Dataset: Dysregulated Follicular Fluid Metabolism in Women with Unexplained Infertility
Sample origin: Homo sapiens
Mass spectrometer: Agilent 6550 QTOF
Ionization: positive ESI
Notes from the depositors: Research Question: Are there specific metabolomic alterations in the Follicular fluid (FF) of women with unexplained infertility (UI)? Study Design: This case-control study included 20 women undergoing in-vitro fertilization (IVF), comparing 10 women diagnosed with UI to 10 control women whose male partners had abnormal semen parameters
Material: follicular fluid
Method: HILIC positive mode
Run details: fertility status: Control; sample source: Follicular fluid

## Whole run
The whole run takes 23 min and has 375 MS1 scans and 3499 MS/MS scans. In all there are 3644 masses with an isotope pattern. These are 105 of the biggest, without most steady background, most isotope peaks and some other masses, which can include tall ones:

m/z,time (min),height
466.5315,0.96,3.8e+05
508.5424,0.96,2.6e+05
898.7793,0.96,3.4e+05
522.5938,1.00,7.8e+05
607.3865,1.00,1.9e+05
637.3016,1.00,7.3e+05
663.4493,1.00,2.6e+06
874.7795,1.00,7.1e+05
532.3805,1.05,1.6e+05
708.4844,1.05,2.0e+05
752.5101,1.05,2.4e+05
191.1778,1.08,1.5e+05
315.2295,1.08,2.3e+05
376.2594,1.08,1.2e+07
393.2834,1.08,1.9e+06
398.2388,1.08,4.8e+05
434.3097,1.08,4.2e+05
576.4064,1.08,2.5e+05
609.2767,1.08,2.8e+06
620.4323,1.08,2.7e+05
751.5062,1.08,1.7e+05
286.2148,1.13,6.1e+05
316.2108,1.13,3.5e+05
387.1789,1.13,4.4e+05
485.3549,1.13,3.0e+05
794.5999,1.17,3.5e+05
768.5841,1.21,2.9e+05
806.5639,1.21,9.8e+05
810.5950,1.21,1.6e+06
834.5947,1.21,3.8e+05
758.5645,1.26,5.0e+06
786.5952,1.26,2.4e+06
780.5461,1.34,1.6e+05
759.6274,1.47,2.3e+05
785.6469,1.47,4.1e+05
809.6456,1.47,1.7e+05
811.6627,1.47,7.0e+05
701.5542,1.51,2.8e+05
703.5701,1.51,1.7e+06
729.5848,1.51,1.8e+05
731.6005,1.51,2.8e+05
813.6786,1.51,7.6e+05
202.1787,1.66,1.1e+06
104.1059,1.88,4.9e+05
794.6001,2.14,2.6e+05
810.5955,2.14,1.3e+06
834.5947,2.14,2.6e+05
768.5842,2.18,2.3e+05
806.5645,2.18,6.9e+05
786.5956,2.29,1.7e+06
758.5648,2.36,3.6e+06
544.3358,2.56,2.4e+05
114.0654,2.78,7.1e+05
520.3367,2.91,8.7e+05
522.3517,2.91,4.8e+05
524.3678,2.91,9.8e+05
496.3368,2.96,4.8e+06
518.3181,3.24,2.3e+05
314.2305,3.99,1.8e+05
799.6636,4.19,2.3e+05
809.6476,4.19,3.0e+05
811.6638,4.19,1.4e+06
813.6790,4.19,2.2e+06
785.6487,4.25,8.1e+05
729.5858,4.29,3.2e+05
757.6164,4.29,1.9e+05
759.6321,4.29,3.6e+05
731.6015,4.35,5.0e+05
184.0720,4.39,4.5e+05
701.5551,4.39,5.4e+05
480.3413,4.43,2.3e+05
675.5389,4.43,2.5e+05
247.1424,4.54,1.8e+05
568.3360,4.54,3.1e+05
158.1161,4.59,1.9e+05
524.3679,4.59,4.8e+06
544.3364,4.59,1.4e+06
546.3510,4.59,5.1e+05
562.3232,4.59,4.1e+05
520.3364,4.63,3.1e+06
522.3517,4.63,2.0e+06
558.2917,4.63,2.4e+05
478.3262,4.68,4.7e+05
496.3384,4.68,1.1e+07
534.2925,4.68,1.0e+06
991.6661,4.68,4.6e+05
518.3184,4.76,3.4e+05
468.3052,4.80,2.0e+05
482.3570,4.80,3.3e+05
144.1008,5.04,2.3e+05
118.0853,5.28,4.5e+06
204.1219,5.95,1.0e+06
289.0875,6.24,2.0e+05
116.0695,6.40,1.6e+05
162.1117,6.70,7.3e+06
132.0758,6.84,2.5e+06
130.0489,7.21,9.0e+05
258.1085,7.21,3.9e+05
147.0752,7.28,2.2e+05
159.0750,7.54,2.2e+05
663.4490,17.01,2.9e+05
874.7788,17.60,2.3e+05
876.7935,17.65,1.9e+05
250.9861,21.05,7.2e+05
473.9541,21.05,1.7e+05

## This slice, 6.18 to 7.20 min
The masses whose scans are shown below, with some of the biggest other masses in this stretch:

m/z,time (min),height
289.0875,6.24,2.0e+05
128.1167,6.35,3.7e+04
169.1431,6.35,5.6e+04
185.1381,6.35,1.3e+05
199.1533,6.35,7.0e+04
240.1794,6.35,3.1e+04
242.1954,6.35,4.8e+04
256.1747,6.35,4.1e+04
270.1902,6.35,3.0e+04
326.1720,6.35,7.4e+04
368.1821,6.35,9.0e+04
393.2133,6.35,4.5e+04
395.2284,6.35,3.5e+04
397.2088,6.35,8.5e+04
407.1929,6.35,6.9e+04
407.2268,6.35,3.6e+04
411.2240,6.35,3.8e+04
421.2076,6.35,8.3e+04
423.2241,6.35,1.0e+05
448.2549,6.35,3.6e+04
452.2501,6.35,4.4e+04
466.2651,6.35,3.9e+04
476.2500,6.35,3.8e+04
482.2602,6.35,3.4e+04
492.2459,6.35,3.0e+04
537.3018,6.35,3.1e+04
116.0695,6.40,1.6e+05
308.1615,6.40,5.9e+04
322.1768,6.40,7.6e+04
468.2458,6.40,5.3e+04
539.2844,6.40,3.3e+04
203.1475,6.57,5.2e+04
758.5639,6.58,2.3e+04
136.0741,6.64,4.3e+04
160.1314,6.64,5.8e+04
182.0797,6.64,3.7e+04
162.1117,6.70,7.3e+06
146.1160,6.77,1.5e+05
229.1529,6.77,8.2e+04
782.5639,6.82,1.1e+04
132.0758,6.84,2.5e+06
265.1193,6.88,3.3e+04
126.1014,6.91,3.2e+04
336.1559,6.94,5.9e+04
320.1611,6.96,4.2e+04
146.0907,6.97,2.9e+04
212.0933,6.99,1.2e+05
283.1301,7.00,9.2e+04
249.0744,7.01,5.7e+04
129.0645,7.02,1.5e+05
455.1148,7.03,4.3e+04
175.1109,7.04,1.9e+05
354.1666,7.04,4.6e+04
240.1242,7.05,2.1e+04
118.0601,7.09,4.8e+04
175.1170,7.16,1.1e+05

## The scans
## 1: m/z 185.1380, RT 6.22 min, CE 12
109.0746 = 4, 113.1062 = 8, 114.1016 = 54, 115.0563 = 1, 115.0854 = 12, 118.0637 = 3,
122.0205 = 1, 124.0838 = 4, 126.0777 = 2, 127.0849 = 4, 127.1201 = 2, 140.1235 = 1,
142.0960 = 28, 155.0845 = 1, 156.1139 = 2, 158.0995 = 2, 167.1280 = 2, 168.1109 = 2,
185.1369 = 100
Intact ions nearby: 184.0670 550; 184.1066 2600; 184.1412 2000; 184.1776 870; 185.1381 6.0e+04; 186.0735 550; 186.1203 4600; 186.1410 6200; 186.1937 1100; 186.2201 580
Best ion formula, uncertain: C8H17N4O+.
Peak formulas, by exact mass:
185.1369: C8H17N4O+ precursor
167.1280: C8H15N4+ (H2O lost)
142.0960: C6H12N3O+ (C2H5N lost)
127.0849: C6H11N2O+ (C2H6N2 lost)
115.0854: C5H11N2O+ (C3H6N2 lost)
114.1016: C5H12N3+ (C3H5NO lost)
113.1062: C6H13N2+ (C2H4N2O lost)
109.0746: C6H9N2+ (C2H8N2O lost)

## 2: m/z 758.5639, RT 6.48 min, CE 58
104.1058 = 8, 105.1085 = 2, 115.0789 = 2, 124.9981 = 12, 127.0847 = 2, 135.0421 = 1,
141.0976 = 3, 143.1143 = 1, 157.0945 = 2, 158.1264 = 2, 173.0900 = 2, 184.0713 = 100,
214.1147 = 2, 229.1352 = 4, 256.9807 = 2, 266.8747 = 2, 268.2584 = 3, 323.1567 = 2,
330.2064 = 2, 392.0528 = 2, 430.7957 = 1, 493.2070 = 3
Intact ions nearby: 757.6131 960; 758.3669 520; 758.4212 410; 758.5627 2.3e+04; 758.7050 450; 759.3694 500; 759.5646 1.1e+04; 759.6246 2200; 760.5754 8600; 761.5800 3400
Lipid: PC 34:2 (C42H80NO8P, [M+H]+). Sum composition; the individual chains are not resolved.
Peak formulas, by exact mass:
184.0713: C5H15NO4P+
124.9981: C2H6O4P+
104.1058: C5H14NO+

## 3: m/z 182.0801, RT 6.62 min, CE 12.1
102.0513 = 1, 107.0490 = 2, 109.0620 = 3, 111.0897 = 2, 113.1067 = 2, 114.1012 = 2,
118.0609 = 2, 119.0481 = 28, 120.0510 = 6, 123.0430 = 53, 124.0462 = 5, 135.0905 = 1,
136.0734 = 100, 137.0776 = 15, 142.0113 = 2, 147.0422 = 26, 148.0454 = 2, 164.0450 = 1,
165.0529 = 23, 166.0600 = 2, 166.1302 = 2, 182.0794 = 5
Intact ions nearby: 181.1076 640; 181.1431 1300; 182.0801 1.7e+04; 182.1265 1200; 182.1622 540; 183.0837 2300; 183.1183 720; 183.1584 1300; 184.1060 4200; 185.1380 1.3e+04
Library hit: Tyrosine; C9H11NO3; [M+H]+; NC(Cc1ccc(O)cc1)C(=O)O.
Peak formulas, by exact mass:
182.0794: C9H12NO3+ precursor
165.0529: C9H9O3+ (NH3 lost)
147.0422: C9H7O2+ (H2O + NH3 lost)
136.0734: C8H10NO+ (CH2O2 lost)
123.0430: C7H7O2+ (C2H5NO lost)
119.0481: C8H7O+ (CH5NO2 lost)

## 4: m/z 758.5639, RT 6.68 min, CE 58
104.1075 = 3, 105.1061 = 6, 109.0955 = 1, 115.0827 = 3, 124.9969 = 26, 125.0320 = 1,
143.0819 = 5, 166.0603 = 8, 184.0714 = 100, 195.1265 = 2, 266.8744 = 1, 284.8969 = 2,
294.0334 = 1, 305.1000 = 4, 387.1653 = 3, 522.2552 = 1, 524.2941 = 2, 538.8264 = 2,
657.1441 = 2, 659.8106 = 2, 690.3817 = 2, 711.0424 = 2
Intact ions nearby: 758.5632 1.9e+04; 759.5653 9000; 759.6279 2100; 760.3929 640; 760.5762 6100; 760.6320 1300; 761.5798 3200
Level 3: PC 34:2 | C42H80NO8P | [M+H]+. Only the total of carbons and double bonds is known.
Peak formulas, by exact mass:
184.0714: C5H15NO4P+
166.0603: C5H13NO3P+

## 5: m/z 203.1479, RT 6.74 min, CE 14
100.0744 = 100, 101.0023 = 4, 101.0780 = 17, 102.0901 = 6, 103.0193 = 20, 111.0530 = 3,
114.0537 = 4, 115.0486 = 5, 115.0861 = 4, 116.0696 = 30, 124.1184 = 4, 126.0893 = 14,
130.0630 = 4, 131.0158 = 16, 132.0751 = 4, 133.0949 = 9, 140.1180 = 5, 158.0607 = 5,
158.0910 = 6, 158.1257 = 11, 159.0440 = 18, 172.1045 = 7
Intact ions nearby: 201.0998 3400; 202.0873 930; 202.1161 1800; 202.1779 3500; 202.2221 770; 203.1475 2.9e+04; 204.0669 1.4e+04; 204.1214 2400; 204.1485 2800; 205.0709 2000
Best ion formula, uncertain: C8H19N4O2+. Likely class: Carboxylic acids and derivatives. This scan alone may not settle the call.
Chance of each structure for C8H18N4O2 [M+H]+:
Symmetric dimethylarginine, CN=C(NC)NCCCC(N)C(=O)O 17%
CCNC(N)=NCCCC(N)C(=O)O 3%
other 80%
Peak formulas, by exact mass:
158.0910: C6H12N3O2+ (C2H7N lost)
133.0949: C5H13N2O2+ (C3H6N2 lost)
132.0751: C4H10N3O2+ (C4H9N lost)
126.0893: C7H12NO+ (CH7N3O lost)
116.0696: C5H10NO2+ (C3H9N3 lost)
115.0486: C4H7N2O2+ (C4H12N2 lost)
102.0901: C5H12NO+
100.0744: C5H10NO+

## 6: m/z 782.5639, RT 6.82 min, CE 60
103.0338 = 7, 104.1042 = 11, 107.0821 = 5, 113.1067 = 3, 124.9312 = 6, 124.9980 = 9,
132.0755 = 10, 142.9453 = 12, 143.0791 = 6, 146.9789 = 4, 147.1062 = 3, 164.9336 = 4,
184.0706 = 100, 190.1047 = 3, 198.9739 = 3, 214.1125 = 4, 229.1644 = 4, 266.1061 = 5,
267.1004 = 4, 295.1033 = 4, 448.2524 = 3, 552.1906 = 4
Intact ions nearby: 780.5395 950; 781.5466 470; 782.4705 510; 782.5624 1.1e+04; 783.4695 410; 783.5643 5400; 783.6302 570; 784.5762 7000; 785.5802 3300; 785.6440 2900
Probably PC 36:4, C44H80NO8P, as [M+H]+.
Peak formulas, by exact mass:
184.0706: C5H15NO4P+
124.9980: C2H6O4P+

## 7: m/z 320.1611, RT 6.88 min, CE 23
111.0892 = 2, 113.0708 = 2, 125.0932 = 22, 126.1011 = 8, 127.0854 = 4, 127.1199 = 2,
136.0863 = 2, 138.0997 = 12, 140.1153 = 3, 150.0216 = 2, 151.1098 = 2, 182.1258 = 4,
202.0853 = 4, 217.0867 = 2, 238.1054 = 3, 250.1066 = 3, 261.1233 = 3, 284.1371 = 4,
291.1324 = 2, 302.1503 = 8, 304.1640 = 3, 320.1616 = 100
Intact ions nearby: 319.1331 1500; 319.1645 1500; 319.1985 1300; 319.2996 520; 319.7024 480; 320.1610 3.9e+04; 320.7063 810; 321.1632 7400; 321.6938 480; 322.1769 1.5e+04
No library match. Formula: undetermined. Losses from the precursor: H2O to 302.1503. Low-mass fragments fit 151.1098 C10H15O+, 127.0854 C6H11N2O+, 126.1011 C6H12N3+.

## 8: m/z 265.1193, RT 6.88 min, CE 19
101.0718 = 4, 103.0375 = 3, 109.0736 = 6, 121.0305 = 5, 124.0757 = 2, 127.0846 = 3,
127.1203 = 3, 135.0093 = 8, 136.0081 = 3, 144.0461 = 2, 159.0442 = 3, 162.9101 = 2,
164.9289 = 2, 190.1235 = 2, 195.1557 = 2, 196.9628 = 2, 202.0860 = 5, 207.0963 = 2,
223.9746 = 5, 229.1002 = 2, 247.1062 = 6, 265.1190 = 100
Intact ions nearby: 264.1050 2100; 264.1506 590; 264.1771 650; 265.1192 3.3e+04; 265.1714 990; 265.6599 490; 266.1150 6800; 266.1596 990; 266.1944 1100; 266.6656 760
Best ion formula, uncertain: C10H21N2O4S+. This ion alone may not settle the call.

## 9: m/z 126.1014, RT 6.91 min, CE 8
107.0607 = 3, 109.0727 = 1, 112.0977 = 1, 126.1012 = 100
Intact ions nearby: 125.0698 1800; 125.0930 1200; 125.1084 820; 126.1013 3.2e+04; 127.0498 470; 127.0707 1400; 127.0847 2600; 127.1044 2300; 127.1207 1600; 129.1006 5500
Best ion formula, uncertain: C6H12N3+.

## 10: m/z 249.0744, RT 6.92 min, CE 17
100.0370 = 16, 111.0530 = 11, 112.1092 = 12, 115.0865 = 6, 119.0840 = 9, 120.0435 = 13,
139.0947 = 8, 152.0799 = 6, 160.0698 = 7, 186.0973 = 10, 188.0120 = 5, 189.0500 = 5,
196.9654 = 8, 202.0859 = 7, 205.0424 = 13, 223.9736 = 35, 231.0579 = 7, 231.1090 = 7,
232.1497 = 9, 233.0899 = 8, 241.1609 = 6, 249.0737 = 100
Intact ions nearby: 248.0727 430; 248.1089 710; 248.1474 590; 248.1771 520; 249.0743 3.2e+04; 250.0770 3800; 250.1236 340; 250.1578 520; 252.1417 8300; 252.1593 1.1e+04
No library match. Formula: undetermined. Low-mass fragments fit 152.0799 C7H10N3O+, 119.0840 C9H11+.

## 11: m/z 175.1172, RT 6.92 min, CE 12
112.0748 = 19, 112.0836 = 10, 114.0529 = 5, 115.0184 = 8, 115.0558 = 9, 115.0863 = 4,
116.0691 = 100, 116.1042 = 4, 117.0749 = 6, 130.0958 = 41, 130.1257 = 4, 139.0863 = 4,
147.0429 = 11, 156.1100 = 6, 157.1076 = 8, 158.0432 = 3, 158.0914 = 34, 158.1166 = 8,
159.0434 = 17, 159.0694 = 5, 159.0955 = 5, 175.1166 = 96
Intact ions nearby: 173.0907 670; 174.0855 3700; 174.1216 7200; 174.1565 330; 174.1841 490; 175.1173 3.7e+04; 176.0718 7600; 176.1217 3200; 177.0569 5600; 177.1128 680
[M+H]+ of C6H14N4O2, probably Arginine, NC(N)=NCCCC(N)C(=O)O. This scan alone may not settle the call.
Chance of each structure for C6H14N4O2 [M+H]+:
Arginine, NC(N)=NCCCC(N)C(=O)O 78%
other 22%
Peak formulas, by exact mass:
175.1166: C6H15N4O2+ precursor
158.0914: C6H12N3O2+ (NH3 lost)
157.1076: C6H13N4O+ (H2O lost)
130.0958: C5H12N3O+ (CH3NO lost)
116.0691: C5H10NO2+ (piece *CCCC(N)C(=O)O)
115.0863: C5H11N2O+ (CH4N2O lost)
114.0529: C5H8NO2+ (CH7N3 lost)

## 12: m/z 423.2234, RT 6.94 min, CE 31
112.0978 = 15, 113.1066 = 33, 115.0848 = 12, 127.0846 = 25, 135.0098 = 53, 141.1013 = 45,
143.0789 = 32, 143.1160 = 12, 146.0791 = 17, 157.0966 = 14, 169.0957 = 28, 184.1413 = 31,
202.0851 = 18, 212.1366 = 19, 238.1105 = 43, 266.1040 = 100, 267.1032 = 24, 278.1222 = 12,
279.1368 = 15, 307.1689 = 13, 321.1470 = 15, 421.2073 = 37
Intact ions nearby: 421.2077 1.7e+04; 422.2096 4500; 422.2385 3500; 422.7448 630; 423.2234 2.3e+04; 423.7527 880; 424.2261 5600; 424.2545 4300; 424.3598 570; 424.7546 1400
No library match. Formula: undetermined. Low-mass fragments fit 169.0957 C8H13N2O2+, 143.1160 C7H15N2O+, 141.1013 C7H13N2O+, 113.1066 C6H13N2+.

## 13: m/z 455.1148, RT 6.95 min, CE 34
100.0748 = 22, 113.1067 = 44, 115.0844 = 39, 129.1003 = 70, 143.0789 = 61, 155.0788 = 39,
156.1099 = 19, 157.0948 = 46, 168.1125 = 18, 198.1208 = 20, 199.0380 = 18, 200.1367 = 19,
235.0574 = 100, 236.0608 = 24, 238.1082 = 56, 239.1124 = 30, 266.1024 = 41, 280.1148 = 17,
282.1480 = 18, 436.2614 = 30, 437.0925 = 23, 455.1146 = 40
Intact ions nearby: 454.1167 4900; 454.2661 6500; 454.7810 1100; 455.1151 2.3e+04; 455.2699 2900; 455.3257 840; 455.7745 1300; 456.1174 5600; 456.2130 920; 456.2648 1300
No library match. Formula: undetermined. Low-mass fragments fit 100.0748 C5H10NO+.

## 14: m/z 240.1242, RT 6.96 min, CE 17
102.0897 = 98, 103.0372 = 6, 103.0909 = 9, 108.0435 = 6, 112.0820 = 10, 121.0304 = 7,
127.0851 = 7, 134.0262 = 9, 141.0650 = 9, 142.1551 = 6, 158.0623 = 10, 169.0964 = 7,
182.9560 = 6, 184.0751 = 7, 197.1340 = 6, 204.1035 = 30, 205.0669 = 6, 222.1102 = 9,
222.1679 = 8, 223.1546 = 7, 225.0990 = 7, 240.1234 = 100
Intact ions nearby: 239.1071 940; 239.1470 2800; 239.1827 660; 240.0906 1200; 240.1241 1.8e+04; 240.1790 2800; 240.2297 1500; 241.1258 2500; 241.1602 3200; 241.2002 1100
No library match. Formula: undetermined. Losses from the precursor: 2 H2O to 204.1035.

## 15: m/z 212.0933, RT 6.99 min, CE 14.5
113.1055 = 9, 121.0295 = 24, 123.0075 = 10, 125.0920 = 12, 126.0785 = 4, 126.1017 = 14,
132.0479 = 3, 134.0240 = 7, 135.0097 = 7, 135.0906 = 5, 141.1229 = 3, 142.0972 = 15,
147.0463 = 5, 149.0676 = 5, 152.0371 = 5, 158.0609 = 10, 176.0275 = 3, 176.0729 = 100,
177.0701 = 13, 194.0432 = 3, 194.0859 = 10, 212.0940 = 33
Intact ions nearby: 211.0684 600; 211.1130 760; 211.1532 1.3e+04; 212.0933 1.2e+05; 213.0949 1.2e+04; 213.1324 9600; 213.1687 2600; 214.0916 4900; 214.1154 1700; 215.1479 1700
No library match. Candidate ion formulas, none certain: C7H18NO4S+ 0.09. Losses from the precursor: 2 H2O to 176.0729, C3H9NO2 to 121.0295. Low-mass fragments fit 126.1017 C6H12N3+.

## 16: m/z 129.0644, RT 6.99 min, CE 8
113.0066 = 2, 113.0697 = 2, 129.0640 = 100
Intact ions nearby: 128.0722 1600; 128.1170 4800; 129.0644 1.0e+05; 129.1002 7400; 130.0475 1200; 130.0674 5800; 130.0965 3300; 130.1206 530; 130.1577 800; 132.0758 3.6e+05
Best ion formula, uncertain: C5H9N2O2+. This scan alone may not settle the call.

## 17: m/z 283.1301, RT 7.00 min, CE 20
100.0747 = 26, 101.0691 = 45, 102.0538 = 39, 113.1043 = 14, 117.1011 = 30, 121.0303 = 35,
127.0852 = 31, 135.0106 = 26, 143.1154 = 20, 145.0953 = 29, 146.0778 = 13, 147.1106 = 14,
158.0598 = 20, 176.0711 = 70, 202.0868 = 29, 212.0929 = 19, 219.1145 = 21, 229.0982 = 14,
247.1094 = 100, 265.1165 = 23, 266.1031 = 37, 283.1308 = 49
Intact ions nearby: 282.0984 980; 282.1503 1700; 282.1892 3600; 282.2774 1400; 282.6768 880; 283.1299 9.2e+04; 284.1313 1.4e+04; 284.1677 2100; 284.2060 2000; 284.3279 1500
Ion C10H23N2O5S+, likely [M+H]+ of C10H22N2O5S; structure open.
Peak formulas, by exact mass:
283.1308: C10H23N2O5S+ precursor
266.1031: C10H20NO5S+ (NH3 lost)
247.1094: C10H19N2O3S+ (2 H2O lost)
229.0982: C10H17N2O2S+ (3 H2O lost)
219.1145: C9H19N2O2S+ (CH2O2 + H2O lost)
212.0929: C7H18NO4S+ (C3H5NO lost)
202.0868: C9H16NO2S+
147.1106: C6H15N2O2+
145.0953: C6H13N2O2+
143.1154: C7H15N2O+
135.0106: C4H7O3S+
127.0852: C6H11N2O+
121.0303: C4H9O2S+
117.1011: C5H13N2O+
102.0538: C4H8NO2+
101.0691: C4H9N2O+
100.0747: C5H10NO+

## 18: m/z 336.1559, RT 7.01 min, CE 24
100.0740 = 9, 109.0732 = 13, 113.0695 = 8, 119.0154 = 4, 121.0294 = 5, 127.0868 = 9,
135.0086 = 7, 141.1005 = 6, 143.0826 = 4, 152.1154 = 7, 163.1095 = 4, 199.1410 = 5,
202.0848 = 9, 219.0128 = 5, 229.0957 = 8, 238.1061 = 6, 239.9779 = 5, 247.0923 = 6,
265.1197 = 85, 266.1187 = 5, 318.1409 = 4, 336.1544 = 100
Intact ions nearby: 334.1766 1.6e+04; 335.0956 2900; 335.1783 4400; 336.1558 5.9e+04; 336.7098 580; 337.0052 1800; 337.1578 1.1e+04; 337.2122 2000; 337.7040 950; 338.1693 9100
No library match. Formula: undetermined. Low-mass fragments fit 141.1005 C7H13N2O+, 113.0695 C5H9N2O+.

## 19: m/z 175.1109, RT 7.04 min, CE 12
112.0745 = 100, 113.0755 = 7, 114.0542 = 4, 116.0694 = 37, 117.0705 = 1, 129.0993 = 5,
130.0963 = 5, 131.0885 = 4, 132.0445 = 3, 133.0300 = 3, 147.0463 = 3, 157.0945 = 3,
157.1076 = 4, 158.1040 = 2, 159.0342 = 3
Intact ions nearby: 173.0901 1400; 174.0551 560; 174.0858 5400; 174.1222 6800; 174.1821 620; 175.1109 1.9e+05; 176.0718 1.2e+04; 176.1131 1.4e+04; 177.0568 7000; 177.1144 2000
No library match. Formula: undetermined.

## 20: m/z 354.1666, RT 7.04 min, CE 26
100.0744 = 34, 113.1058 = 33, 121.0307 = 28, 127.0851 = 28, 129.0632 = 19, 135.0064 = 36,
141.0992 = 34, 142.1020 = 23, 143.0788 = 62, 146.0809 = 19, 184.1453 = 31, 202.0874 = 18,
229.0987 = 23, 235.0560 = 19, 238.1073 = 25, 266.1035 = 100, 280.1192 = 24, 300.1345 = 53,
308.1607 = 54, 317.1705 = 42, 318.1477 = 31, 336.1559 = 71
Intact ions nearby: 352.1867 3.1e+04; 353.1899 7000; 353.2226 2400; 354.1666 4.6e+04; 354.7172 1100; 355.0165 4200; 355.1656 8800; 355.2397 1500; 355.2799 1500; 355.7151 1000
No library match. Formula: undetermined. Losses from the precursor: H2O to 336.1559, CH2O2 to 308.1607, 3 H2O to 300.1345. Low-mass fragments fit 127.0851 C6H11N2O+, 113.1058 C6H13N2+, 100.0744 C5H10NO+.

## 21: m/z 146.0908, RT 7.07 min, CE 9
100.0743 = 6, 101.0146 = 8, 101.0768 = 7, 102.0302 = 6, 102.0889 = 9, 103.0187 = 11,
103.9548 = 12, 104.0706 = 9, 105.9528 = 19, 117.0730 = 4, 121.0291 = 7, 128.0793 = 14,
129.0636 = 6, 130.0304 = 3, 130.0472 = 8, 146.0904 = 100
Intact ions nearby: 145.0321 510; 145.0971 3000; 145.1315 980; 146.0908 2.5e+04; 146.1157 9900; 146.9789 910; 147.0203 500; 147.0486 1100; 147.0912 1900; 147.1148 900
Composition C5H12N3O2+; not identified further. This scan alone may not settle the call.

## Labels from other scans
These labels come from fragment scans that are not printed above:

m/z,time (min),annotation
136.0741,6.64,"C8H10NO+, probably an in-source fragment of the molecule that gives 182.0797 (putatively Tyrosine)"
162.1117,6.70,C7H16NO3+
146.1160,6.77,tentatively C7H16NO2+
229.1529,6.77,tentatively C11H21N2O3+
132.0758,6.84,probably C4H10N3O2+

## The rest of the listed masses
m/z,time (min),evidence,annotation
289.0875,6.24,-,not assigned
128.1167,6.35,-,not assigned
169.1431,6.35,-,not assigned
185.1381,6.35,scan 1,tentatively C8H17N4O+
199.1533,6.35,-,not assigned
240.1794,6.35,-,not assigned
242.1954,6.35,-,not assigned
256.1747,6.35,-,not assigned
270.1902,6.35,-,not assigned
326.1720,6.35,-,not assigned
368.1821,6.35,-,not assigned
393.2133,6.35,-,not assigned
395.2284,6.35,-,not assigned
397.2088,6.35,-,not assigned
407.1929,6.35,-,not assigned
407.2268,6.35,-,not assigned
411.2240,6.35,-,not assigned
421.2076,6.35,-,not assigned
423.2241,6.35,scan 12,not assigned
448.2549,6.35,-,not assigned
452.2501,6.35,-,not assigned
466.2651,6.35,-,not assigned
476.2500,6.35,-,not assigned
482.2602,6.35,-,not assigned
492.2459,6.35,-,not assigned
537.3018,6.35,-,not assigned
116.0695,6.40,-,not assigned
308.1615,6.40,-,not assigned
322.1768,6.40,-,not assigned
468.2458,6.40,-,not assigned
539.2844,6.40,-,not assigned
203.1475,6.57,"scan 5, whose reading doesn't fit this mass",not assigned
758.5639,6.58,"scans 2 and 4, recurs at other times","PC 34:2, C42H80NO8P [M+H]+ (perhaps background, or a peak's tail)"
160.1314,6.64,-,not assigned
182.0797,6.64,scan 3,"putatively Tyrosine, C9H11NO3 [M+H]+"
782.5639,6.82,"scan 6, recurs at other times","likely PC 36:4, C44H80NO8P [M+H]+ (perhaps background, or a peak's tail)"
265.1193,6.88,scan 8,tentatively C10H21N2O4S+
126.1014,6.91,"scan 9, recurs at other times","tentatively C6H12N3+ (perhaps background, or a peak's tail)"
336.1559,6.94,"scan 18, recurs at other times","not assigned (perhaps background, or a peak's tail)"
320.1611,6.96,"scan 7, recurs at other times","not assigned (perhaps background, or a peak's tail)"
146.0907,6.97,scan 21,probably C5H12N3O2+
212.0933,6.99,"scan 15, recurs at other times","not assigned (perhaps background, or a peak's tail)"
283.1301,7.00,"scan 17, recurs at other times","probably C10H22N2O5S [M+H]+ (perhaps background, or a peak's tail)"
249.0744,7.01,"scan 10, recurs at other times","not assigned (perhaps background, or a peak's tail)"
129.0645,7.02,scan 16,tentatively C5H9N2O2+
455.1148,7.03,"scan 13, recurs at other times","not assigned (perhaps background, or a peak's tail)"
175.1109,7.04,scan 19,not assigned
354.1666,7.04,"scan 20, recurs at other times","not assigned (perhaps background, or a peak's tail)"
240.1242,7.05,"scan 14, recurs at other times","not assigned (perhaps background, or a peak's tail)"
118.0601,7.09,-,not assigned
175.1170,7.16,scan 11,"likely Arginine, C6H14N4O2 [M+H]+"

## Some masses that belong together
- At 6.64 min, 2 masses probably come from one molecule, putatively Tyrosine (C9H11NO3): 182.0797 [M+H]+ and 136.0741 fragment.